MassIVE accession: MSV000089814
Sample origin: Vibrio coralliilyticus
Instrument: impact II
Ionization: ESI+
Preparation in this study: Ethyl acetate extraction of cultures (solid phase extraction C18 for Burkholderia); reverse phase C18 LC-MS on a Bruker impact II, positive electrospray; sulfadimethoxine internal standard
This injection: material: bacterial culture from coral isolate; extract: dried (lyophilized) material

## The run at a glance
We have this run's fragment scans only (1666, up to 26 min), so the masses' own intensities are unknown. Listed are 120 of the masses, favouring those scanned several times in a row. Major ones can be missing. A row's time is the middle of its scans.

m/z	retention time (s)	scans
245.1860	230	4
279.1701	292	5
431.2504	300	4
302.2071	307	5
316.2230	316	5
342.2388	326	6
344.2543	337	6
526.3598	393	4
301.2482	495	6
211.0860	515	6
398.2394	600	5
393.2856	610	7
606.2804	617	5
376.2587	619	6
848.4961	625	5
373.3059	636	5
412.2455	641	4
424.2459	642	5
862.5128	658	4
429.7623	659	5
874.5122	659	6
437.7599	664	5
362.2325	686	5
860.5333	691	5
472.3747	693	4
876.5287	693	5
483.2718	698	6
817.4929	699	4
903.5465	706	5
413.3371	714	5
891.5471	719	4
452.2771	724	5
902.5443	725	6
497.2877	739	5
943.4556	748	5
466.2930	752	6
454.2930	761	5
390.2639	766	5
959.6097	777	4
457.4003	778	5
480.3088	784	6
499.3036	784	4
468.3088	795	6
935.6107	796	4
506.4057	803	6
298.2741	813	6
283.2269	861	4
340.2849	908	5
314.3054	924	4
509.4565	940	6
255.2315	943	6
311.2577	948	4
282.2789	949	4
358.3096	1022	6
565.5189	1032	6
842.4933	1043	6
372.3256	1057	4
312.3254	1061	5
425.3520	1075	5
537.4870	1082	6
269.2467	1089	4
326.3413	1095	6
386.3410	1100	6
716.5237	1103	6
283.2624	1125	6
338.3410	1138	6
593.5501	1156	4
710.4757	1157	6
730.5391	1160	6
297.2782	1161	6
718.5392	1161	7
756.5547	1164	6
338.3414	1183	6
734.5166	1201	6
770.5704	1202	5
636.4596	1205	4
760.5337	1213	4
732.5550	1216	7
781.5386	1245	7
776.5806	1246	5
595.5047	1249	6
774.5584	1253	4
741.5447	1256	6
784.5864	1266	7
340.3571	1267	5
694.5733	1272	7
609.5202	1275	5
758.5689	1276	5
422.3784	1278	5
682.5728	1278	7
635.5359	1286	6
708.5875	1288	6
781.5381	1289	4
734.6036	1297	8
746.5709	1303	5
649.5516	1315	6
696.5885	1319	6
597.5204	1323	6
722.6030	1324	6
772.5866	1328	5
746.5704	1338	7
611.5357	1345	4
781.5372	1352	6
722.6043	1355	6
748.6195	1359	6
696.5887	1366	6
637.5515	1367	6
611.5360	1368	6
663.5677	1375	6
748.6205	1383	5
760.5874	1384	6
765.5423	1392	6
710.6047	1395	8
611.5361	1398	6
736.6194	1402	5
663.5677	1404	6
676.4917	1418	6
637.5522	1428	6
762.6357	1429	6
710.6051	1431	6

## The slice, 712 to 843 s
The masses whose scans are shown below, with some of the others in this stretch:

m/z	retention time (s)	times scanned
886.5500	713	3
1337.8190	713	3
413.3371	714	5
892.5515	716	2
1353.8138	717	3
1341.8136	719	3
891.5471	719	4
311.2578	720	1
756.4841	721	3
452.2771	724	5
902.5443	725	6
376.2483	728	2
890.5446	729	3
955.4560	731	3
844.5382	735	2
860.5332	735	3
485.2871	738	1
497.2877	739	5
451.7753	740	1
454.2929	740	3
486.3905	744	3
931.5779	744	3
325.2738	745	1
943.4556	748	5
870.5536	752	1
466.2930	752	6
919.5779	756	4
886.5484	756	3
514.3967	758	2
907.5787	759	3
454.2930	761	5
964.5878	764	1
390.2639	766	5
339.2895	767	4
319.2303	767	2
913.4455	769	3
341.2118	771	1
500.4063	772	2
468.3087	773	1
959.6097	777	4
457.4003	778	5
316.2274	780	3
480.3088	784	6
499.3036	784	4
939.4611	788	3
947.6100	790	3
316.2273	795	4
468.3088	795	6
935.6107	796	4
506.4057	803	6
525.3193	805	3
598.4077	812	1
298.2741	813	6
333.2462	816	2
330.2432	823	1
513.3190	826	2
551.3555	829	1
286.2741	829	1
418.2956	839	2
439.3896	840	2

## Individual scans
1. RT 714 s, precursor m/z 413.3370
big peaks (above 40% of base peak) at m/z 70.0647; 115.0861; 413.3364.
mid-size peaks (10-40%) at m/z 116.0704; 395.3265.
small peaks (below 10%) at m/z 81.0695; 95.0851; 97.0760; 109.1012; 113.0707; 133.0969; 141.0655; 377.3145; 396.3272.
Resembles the [M+H]+ spectrum of FA 16:1 amide of ornithine (m/z 369.3112); the precursor differs by +C2H4O. So [M+H]+ of C23H44N2O4. The link is tentative.
Peak assignments:
413.3364 = precursor
395.3265 = C23H43N2O3+ (loss of H2O)
377.3145 = C23H41N2O2+ (loss of 2 H2O)
133.0969 = C5H13N2O2+
116.0704 = C5H10NO2+
115.0861 = C5H11N2O+
109.1012 = C8H13+
97.0760 = C5H9N2+
95.0851 = C7H11+
81.0695 = C6H9+
70.0647 = C4H8N+

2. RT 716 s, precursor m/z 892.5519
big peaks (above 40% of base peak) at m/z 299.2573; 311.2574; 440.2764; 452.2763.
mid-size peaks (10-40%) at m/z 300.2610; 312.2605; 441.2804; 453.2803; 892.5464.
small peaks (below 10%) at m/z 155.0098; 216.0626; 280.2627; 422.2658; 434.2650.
Best ion formula, uncertain: C41H76N7O14+. The selected precursor is its M+2 isotope peak.

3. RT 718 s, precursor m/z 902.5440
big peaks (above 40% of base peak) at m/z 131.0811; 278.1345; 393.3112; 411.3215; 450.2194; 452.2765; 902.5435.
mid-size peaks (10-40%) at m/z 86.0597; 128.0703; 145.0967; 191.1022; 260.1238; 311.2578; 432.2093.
Likely formula C42H75N7O14 ([M+H]+, ion C42H76N7O14+).
Possible structures for C42H75N7O14 [M+H]+ (probability):
CCCCCCC=CCCCCCCCC(O)CC(=O)NC(CCCN(O)C(C)=O)C(=O)NC(CCCN(O)C(C)=O)C(=O)NC(CO)C(=O)NC(CCCN(O)C(C)=O)C(=O)O (in silico): 0.11
something else: 0.89
Peak assignments:
902.5435 = precursor
393.3112 = C23H41N2O3+
311.2578 = C19H35O3+
191.1022 = C7H15N2O4+
145.0967 = C6H13N2O2+
131.0811 = C5H11N2O2+
128.0703 = C6H10NO2+
86.0597 = C4H8NO+

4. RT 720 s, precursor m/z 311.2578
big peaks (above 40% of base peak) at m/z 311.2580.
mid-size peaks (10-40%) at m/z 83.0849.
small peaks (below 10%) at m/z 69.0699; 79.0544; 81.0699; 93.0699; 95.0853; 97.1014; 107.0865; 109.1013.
Composition C19H35O3+; not identified further. Class: Fatty Acyls. Possibly formed in the source.
Peak assignments:
311.2580 = precursor
109.1013 = C8H13+
97.1014 = C7H13+
95.0853 = C7H11+
93.0699 = C7H9+
83.0849 = C6H11+
81.0699 = C6H9+
79.0544 = C6H7+
69.0699 = C5H9+

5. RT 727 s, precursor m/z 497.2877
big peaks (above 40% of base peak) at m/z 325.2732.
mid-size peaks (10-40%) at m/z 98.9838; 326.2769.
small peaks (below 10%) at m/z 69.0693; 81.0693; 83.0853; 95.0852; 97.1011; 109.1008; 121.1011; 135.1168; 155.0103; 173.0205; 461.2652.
Likely formula C23H45O9P ([M+H]+, ion C23H46O9P+). Class: Glycerophospholipids.
Peak assignments:
461.2652 = C23H42O7P+ (loss of 2 H2O)
325.2732 = C20H37O3+ (loss of C3H9O6P)
173.0205 = C3H10O6P+
155.0103 = C3H8O5P+
135.1168 = C10H15+
121.1011 = C9H13+
98.9838 = H4O4P+
97.1011 = C7H13+
95.0852 = C7H11+
83.0853 = C6H11+
81.0693 = C6H9+

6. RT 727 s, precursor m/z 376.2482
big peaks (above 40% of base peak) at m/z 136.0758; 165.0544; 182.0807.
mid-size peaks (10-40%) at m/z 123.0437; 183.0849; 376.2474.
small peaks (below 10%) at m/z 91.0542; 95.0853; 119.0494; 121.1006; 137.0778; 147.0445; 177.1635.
Probably FA 13:1 amide of tyrosine, C22H33NO4, as [M+H]+.
Peak assignments:
376.2474 = precursor
182.0807 = C9H12NO3+ (loss of C13H22O)
177.1635 = C13H21+ (loss of C9H13NO4)
165.0544 = C9H9O3+
147.0445 = C9H7O2+
136.0758 = C8H10NO+
123.0437 = C7H7O2+
121.1006 = C9H13+
119.0494 = C8H7O+
95.0853 = C7H11+
91.0542 = C7H7+

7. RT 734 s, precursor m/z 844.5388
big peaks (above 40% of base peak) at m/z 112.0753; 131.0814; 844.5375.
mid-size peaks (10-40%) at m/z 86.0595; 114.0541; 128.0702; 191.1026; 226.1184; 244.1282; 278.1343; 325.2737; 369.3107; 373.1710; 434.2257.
Small ions: 131.0814 C5H11N2O2+, 128.0702 C6H10NO2+, 114.0541 C5H8NO2+, 112.0753 C6H10NO+, 86.0595 C4H8NO+.

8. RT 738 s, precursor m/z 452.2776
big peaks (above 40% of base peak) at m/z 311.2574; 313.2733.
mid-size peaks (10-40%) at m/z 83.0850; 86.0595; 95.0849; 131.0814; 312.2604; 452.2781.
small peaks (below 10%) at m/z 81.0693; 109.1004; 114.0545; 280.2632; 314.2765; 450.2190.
lysophosphatidylethanolamine; LPE 16:1; C21H42NO7P; [M+H]+.
Peak assignments:
452.2781 = precursor
313.2733 = C19H37O3+ (loss of C2H6NO4P)
311.2574 = C19H35O3+ (loss of C2H8NO4P)
280.2632 = C18H34NO+ (loss of C3H9O6P)
114.0545 = C5H8NO2+
109.1004 = C8H13+
95.0849 = C7H11+
86.0595 = C4H8NO+
83.0850 = C6H11+
81.0693 = C6H9+

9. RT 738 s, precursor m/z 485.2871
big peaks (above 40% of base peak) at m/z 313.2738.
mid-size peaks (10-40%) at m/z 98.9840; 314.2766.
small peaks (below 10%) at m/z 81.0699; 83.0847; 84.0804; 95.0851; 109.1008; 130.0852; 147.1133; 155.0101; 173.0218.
[M+H]+ of C22H45O9P. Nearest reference: LPG 16:0; the fit is partial.
Peak assignments:
313.2738 = C19H37O3+ (loss of C3H9O6P)
155.0101 = C3H8O5P+
109.1008 = C8H13+

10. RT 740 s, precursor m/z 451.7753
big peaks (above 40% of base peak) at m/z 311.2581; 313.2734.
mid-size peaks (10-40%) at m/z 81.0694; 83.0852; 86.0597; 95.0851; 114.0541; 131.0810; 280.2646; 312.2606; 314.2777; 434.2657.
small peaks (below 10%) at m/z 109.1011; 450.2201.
Small ions: 131.0810 C5H11N2O2+, 114.0541 C5H8NO2+, 109.1011 C8H13+, 95.0851 C7H11+, 86.0597 C4H8NO+, 83.0852 C6H11+, 81.0694 C6H9+.

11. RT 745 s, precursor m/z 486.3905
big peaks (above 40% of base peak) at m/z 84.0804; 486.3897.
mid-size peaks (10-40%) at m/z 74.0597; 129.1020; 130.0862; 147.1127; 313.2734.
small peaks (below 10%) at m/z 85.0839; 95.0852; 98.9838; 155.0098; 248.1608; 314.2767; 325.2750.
Likely formula C26H51N3O5 ([M+H]+, ion C26H52N3O5+). Class: Carboxylic acids and derivatives.
Possible structures for C26H51N3O5 [M+H]+ (probability):
CCCCCCCCCCCCCCCC(=O)NC(CCCCN)C(=O)NC(C(=O)O)C(C)O: 0.17
CCCCCCCCCCCCCCCC(=O)NC(C(=O)NC(CCCCN)C(=O)O)C(C)O (in silico): 0.07
CCCCCCCCCCCCCCCC(=O)OC(C)C(N)C(=O)NC(CCCCN)C(=O)O (in silico): 0.05
something else: 0.71
Peak assignments:
486.3897 = precursor
313.2734 = C19H37O3+ (loss of C7H15N3O2)
147.1127 = C6H15N2O2+
130.0862 = C6H12NO2+
129.1020 = C6H13N2O+
95.0852 = C7H11+
84.0804 = C5H10N+
74.0597 = C3H8NO+

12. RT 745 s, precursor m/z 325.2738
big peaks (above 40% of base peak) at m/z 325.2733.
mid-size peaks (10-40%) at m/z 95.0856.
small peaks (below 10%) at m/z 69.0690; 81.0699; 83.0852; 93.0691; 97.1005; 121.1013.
Composition C20H37O3+; not identified further.
Peak assignments:
325.2733 = precursor
121.1013 = C9H13+
97.1005 = C7H13+
95.0856 = C7H11+
93.0691 = C7H9+
83.0852 = C6H11+
81.0699 = C6H9+
69.0690 = C5H9+

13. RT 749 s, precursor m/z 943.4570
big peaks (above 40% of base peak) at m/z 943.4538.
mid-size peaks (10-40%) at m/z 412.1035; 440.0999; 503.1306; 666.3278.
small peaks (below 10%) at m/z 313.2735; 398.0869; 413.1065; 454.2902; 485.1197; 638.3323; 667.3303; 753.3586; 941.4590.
Unknown.

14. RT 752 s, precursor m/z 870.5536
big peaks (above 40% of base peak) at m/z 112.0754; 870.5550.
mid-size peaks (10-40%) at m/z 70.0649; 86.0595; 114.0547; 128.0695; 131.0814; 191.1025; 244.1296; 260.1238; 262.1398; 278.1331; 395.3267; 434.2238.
Small ions: 131.0814 C5H11N2O2+, 114.0547 C5H8NO2+, 112.0754 C6H10NO+, 86.0595 C4H8NO+, 70.0649 C4H8N+. Often a marker: 70.0649 (proline immonium); isomers are possible.

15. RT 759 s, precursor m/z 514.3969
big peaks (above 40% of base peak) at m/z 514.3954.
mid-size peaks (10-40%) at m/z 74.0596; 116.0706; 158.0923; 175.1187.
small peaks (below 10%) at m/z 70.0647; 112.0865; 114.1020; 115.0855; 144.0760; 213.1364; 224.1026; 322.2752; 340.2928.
Likely formula C26H51N5O5 ([M+H]+, ion C26H52N5O5+).
Possible structures for C26H51N5O5 [M+H]+ (probability):
CCCCCCCCCCCCCCCC(=O)NC(CCCNC(=N)N)C(=O)NC(C(=O)O)C(C)O (in silico): 0.11
CCCCCCCCCCCCCCCC(=O)NC(C(=O)NC(CCCNC(=N)N)C(=O)O)C(C)O (in silico): 0.08
something else: 0.81
Peak assignments:
514.3954 = precursor
224.1026 = C10H14N3O3+
175.1187 = C6H15N4O2+
158.0923 = C6H12N3O2+
144.0760 = C5H10N3O2+
116.0706 = C5H10NO2+
115.0855 = C5H11N2O+
114.1020 = C5H12N3+
112.0865 = C5H10N3+
74.0596 = C3H8NO+
70.0647 = C4H8N+

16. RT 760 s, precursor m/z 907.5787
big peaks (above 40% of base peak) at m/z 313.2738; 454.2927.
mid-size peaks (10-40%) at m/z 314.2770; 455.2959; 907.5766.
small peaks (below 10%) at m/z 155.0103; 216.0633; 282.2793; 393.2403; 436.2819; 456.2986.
Composition C42H89N2O14P2+; not identified further.
Peak assignments:
907.5766 = precursor
313.2738 = C19H37O3+
282.2793 = C18H36NO+
216.0633 = C5H15NO6P+

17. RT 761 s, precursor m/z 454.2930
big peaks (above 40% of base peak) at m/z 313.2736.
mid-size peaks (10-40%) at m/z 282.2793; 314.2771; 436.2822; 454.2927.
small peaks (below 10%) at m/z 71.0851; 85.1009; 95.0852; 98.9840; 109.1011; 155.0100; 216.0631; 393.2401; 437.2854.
[M+H]+ of LPE 16:0, C21H44NO7P (rule-based lipid annotation).
Peak assignments:
454.2927 = precursor
436.2822 = C21H43NO6P+ (loss of H2O)
393.2401 = C19H38O6P+ (loss of C2H7NO)
313.2736 = C19H37O3+ (loss of C2H8NO4P)
282.2793 = C18H36NO+ (loss of C3H9O6P)
216.0631 = C5H15NO6P+
98.9840 = H4O4P+
95.0852 = C7H11+
85.1009 = C6H13+
71.0851 = C5H11+

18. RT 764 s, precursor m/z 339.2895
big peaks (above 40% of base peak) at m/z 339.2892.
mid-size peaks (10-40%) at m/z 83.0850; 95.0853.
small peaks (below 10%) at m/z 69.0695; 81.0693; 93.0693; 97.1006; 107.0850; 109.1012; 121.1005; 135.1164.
Composition C21H39O3+; not identified further. Class: Glycerolipids.
Peak assignments:
339.2892 = precursor
135.1164 = C10H15+
121.1005 = C9H13+
109.1012 = C8H13+
107.0850 = C8H11+
97.1006 = C7H13+
95.0853 = C7H11+
93.0693 = C7H9+
83.0850 = C6H11+
81.0693 = C6H9+
69.0695 = C5H9+

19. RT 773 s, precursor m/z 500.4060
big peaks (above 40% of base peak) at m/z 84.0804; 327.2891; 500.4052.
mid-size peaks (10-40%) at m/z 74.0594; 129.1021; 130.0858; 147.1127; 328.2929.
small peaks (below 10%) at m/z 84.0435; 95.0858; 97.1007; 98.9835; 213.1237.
Likely formula C27H53N3O5 ([M+H]+, ion C27H54N3O5+).
Possible structures for C27H53N3O5 [M+H]+ (probability):
CCCCCCCCCCCCCCCCC(=O)NC(C(=O)NC(CCCCN)C(=O)O)C(C)O (in silico): 0.11
CCCCCCCCCCCCCCCCC(=O)NC(CCCCN)C(=O)NC(C(=O)O)C(C)O (in silico): 0.03
something else: 0.86
Peak assignments:
500.4052 = precursor
327.2891 = C20H39O3+ (loss of C7H15N3O2)
147.1127 = C6H15N2O2+
130.0858 = C6H12NO2+
129.1021 = C6H13N2O+
97.1007 = C7H13+
95.0858 = C7H11+
84.0804 = C5H10N+
84.0435 = C4H6NO+
74.0594 = C3H8NO+

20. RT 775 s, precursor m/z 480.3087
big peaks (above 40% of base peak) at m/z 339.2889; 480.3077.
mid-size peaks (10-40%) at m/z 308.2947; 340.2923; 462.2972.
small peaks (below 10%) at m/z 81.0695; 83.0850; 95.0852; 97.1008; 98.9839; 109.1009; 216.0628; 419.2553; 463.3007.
Level 3: LPE 18:1 | C23H46NO7P | [M+H]+.
Peak assignments:
480.3077 = precursor
462.2972 = C23H45NO6P+ (loss of H2O)
419.2553 = C21H40O6P+ (loss of C2H7NO)
339.2889 = C21H39O3+ (loss of C2H8NO4P)
308.2947 = C20H38NO+ (loss of C3H9O6P)
216.0628 = C5H15NO6P+
109.1009 = C8H13+
98.9839 = H4O4P+
97.1008 = C7H13+
95.0852 = C7H11+
83.0850 = C6H11+
81.0695 = C6H9+

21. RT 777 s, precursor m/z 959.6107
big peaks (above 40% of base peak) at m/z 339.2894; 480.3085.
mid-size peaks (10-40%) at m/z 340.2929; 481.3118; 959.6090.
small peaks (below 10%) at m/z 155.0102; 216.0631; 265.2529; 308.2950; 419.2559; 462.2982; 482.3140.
Composition C46H93N2O14P2+; not identified further. Class: Glycerophospholipids.
Peak assignments:
959.6090 = precursor
339.2894 = C21H39O3+
308.2950 = C20H38NO+
216.0631 = C5H15NO6P+

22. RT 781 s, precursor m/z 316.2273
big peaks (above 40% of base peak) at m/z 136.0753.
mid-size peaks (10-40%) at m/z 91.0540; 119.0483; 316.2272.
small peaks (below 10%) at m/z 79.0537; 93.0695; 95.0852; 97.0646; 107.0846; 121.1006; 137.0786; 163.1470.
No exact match. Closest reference: a known compound, COc1ccccc1CCC(C)(C)NCC(O)c1ccc(O)cc1 ([M+H]+ 330.2064), shifted by -13.9793 (+H2 -O). Likely C20H29NO2, observed as [M+H]+. Suggests a carbonyl reduced to CH2. The scaffold is a hypothesis.
Peak assignments:
316.2272 = precursor
163.1470 = C12H19+ (loss of C8H11NO2)
136.0753 = C8H10NO+ (loss of C12H20O)
119.0483 = C8H7O+ (loss of C12H23NO)
107.0846 = C8H11+
95.0852 = C7H11+
93.0695 = C7H9+
91.0540 = C7H7+

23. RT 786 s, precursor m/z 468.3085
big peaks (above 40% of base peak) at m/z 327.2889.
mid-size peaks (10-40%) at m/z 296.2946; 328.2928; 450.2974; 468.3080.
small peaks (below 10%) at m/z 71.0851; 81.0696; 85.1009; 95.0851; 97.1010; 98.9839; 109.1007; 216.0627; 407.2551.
LPE 17:0, C22H46NO7P, [M+H]+; lysophosphatidylethanolamine by its class-specific fragments.
Peak assignments:
468.3080 = precursor
450.2974 = C22H45NO6P+ (loss of H2O)
407.2551 = C20H40O6P+ (loss of C2H7NO)
327.2889 = C20H39O3+ (loss of C2H8NO4P)
296.2946 = C19H38NO+ (loss of C3H9O6P)
216.0627 = C5H15NO6P+
109.1007 = C8H13+
98.9839 = H4O4P+
95.0851 = C7H11+
85.1009 = C6H13+
81.0696 = C6H9+

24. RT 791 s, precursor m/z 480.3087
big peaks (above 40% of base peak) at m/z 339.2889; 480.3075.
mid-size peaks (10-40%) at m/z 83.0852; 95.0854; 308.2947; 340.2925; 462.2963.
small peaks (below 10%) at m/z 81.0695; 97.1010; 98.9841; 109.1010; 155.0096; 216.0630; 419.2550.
Fragments are those of a lysophosphatidylethanolamine. Mass fits LPE 18:1, C23H46NO7P, as [M+H]+.
Peak assignments:
480.3075 = precursor
462.2963 = C23H45NO6P+ (loss of H2O)
419.2550 = C21H40O6P+ (loss of C2H7NO)
339.2889 = C21H39O3+ (loss of C2H8NO4P)
308.2947 = C20H38NO+ (loss of C3H9O6P)
216.0630 = C5H15NO6P+
155.0096 = C3H8O5P+
109.1010 = C8H13+
98.9841 = H4O4P+
97.1010 = C7H13+
95.0854 = C7H11+
83.0852 = C6H11+
81.0695 = C6H9+

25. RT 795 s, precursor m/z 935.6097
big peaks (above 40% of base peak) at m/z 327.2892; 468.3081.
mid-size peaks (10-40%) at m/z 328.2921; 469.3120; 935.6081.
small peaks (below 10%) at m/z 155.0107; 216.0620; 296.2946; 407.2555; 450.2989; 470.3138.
Elutes with scan 23, and together they fit one molecule, C22H46NO7P, as [M+H]+ there and [2M+H]+ here. So this ion is probably C44H93N2O14P2+.
Peak assignments:
935.6081 = precursor
450.2989 = C29H40NO3+
327.2892 = C20H39O3+
296.2946 = C19H38NO+
216.0620 = C5H15NO6P+

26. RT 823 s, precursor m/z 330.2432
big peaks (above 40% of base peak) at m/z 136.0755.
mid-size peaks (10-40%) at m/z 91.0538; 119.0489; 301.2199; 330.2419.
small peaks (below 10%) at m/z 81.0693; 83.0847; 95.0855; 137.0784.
Best ion formula, uncertain: C21H32NO2+.
Peak assignments:
330.2419 = precursor
136.0755 = C8H10NO+ (loss of C13H22O)
119.0489 = C8H7O+
95.0855 = C7H11+
91.0538 = C7H7+
83.0847 = C6H11+
81.0693 = C6H9+

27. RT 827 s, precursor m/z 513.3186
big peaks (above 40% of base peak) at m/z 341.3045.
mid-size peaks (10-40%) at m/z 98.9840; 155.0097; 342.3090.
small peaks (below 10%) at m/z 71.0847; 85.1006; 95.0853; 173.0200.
Tentatively the lipid LPG 18:0 (C24H49O9P, [M+H]+).
Peak assignments:
341.3045 = C21H41O3+ (loss of C3H9O6P)
173.0200 = C3H10O6P+
155.0097 = C3H8O5P+
98.9840 = H4O4P+
95.0853 = C7H11+
85.1006 = C6H13+
71.0847 = C5H11+

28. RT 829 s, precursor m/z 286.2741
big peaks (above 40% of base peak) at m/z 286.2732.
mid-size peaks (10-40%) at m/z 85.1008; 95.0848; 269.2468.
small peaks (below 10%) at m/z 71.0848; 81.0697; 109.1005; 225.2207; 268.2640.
Composition C17H36NO2+; not identified further. Class: Organonitrogen compounds.
Peak assignments:
286.2732 = precursor
269.2468 = C17H33O2+ (loss of NH3)
225.2207 = C15H29O+ (loss of C2H7NO)
109.1005 = C8H13+
95.0848 = C7H11+
85.1008 = C6H13+
81.0697 = C6H9+
71.0848 = C5H11+

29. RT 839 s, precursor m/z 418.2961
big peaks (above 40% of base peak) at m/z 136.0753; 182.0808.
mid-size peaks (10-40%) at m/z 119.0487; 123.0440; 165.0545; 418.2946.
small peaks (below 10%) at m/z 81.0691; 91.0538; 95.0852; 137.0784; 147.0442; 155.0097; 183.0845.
Likely formula C25H39NO4 ([M+H]+, ion C25H40NO4+). Class: Carboxylic acids and derivatives.
Peak assignments:
418.2946 = precursor
182.0808 = C9H12NO3+
165.0545 = C9H9O3+
147.0442 = C9H7O2+
136.0753 = C8H10NO+
123.0440 = C7H7O2+
119.0487 = C8H7O+
91.0538 = C7H7+

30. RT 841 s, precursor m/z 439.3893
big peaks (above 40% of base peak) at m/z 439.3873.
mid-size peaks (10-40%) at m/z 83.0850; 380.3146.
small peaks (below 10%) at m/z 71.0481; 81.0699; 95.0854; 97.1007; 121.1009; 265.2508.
Best ion formula, uncertain: C26H51N2O3+.
Peak assignments:
439.3873 = precursor
380.3146 = C23H42NO3+ (loss of C3H9N)
265.2508 = C18H33O+ (loss of C8H18N2O2)
121.1009 = C9H13+
97.1007 = C7H13+
95.0854 = C7H11+
83.0850 = C6H11+
81.0699 = C6H9+
71.0481 = C4H7O+

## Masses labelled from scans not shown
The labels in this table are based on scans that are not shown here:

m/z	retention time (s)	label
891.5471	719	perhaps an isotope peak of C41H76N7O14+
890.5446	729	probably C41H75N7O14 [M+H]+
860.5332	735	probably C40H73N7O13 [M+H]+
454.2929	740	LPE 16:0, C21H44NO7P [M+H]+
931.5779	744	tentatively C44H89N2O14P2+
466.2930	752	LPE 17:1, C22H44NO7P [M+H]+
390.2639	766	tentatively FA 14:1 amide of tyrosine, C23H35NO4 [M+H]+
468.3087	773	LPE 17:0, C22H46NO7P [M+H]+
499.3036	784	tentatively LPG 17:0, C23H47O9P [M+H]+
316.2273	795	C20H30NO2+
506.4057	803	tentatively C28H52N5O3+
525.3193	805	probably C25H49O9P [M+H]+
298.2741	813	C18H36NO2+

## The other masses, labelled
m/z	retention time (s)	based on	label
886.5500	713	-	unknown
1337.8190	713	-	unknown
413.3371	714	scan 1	probably C23H44N2O4 [M+H]+
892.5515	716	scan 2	perhaps an isotope peak of C41H76N7O14+
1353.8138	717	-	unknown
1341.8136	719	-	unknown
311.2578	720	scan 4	C19H35O3+
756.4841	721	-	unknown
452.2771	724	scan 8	LPE 16:1, C21H42NO7P [M+H]+
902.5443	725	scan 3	probably C42H75N7O14 [M+H]+
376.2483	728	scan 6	likely FA 13:1 amide of tyrosine, C22H33NO4 [M+H]+
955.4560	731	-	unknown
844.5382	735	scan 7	unknown
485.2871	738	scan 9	tentatively LPG 16:0 or an isomer, C22H45O9P [M+H]+
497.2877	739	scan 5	probably C23H45O9P [M+H]+
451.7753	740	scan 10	unknown
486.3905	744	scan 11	probably C26H51N3O5 [M+H]+
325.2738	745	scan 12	C20H37O3+
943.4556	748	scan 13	unknown
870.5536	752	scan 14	unknown
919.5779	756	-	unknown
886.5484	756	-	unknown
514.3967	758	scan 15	probably C26H51N5O5 [M+H]+
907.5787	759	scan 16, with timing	probably [2M+H]+ of the molecule that gives 454.2930 (LPE 16:0)
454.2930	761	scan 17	LPE 16:0, C21H44NO7P [M+H]+
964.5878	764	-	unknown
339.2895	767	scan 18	C21H39O3+
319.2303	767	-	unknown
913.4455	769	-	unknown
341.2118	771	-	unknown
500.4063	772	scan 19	probably C27H53N3O5 [M+H]+
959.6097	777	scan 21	C46H93N2O14P2+
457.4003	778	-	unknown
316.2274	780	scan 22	probably C20H29NO2 [M+H]+
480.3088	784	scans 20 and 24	LPE 18:1, C23H46NO7P [M+H]+
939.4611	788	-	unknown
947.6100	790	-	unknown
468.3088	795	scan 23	LPE 17:0, C22H46NO7P [M+H]+
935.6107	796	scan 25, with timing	probably [2M+H]+ of the molecule that gives 468.3088 (LPE 17:0)
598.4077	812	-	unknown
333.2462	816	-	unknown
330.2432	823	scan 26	tentatively C21H32NO2+
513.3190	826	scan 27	tentatively LPG 18:0, C24H49O9P [M+H]+
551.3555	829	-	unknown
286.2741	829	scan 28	C17H36NO2+
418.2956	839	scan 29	probably C25H39NO4 [M+H]+
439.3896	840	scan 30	tentatively C26H51N2O3+

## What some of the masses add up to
- At 761 s, 2 masses probably come from one molecule, LPE 16:0 (C21H44NO7P): 454.2930 [M+H]+ and 907.5787 [2M+H]+.
- At 795 s, 2 masses probably come from one molecule, LPE 17:0 (C22H46NO7P): 468.3088 [M+H]+ and 935.6107 [2M+H]+.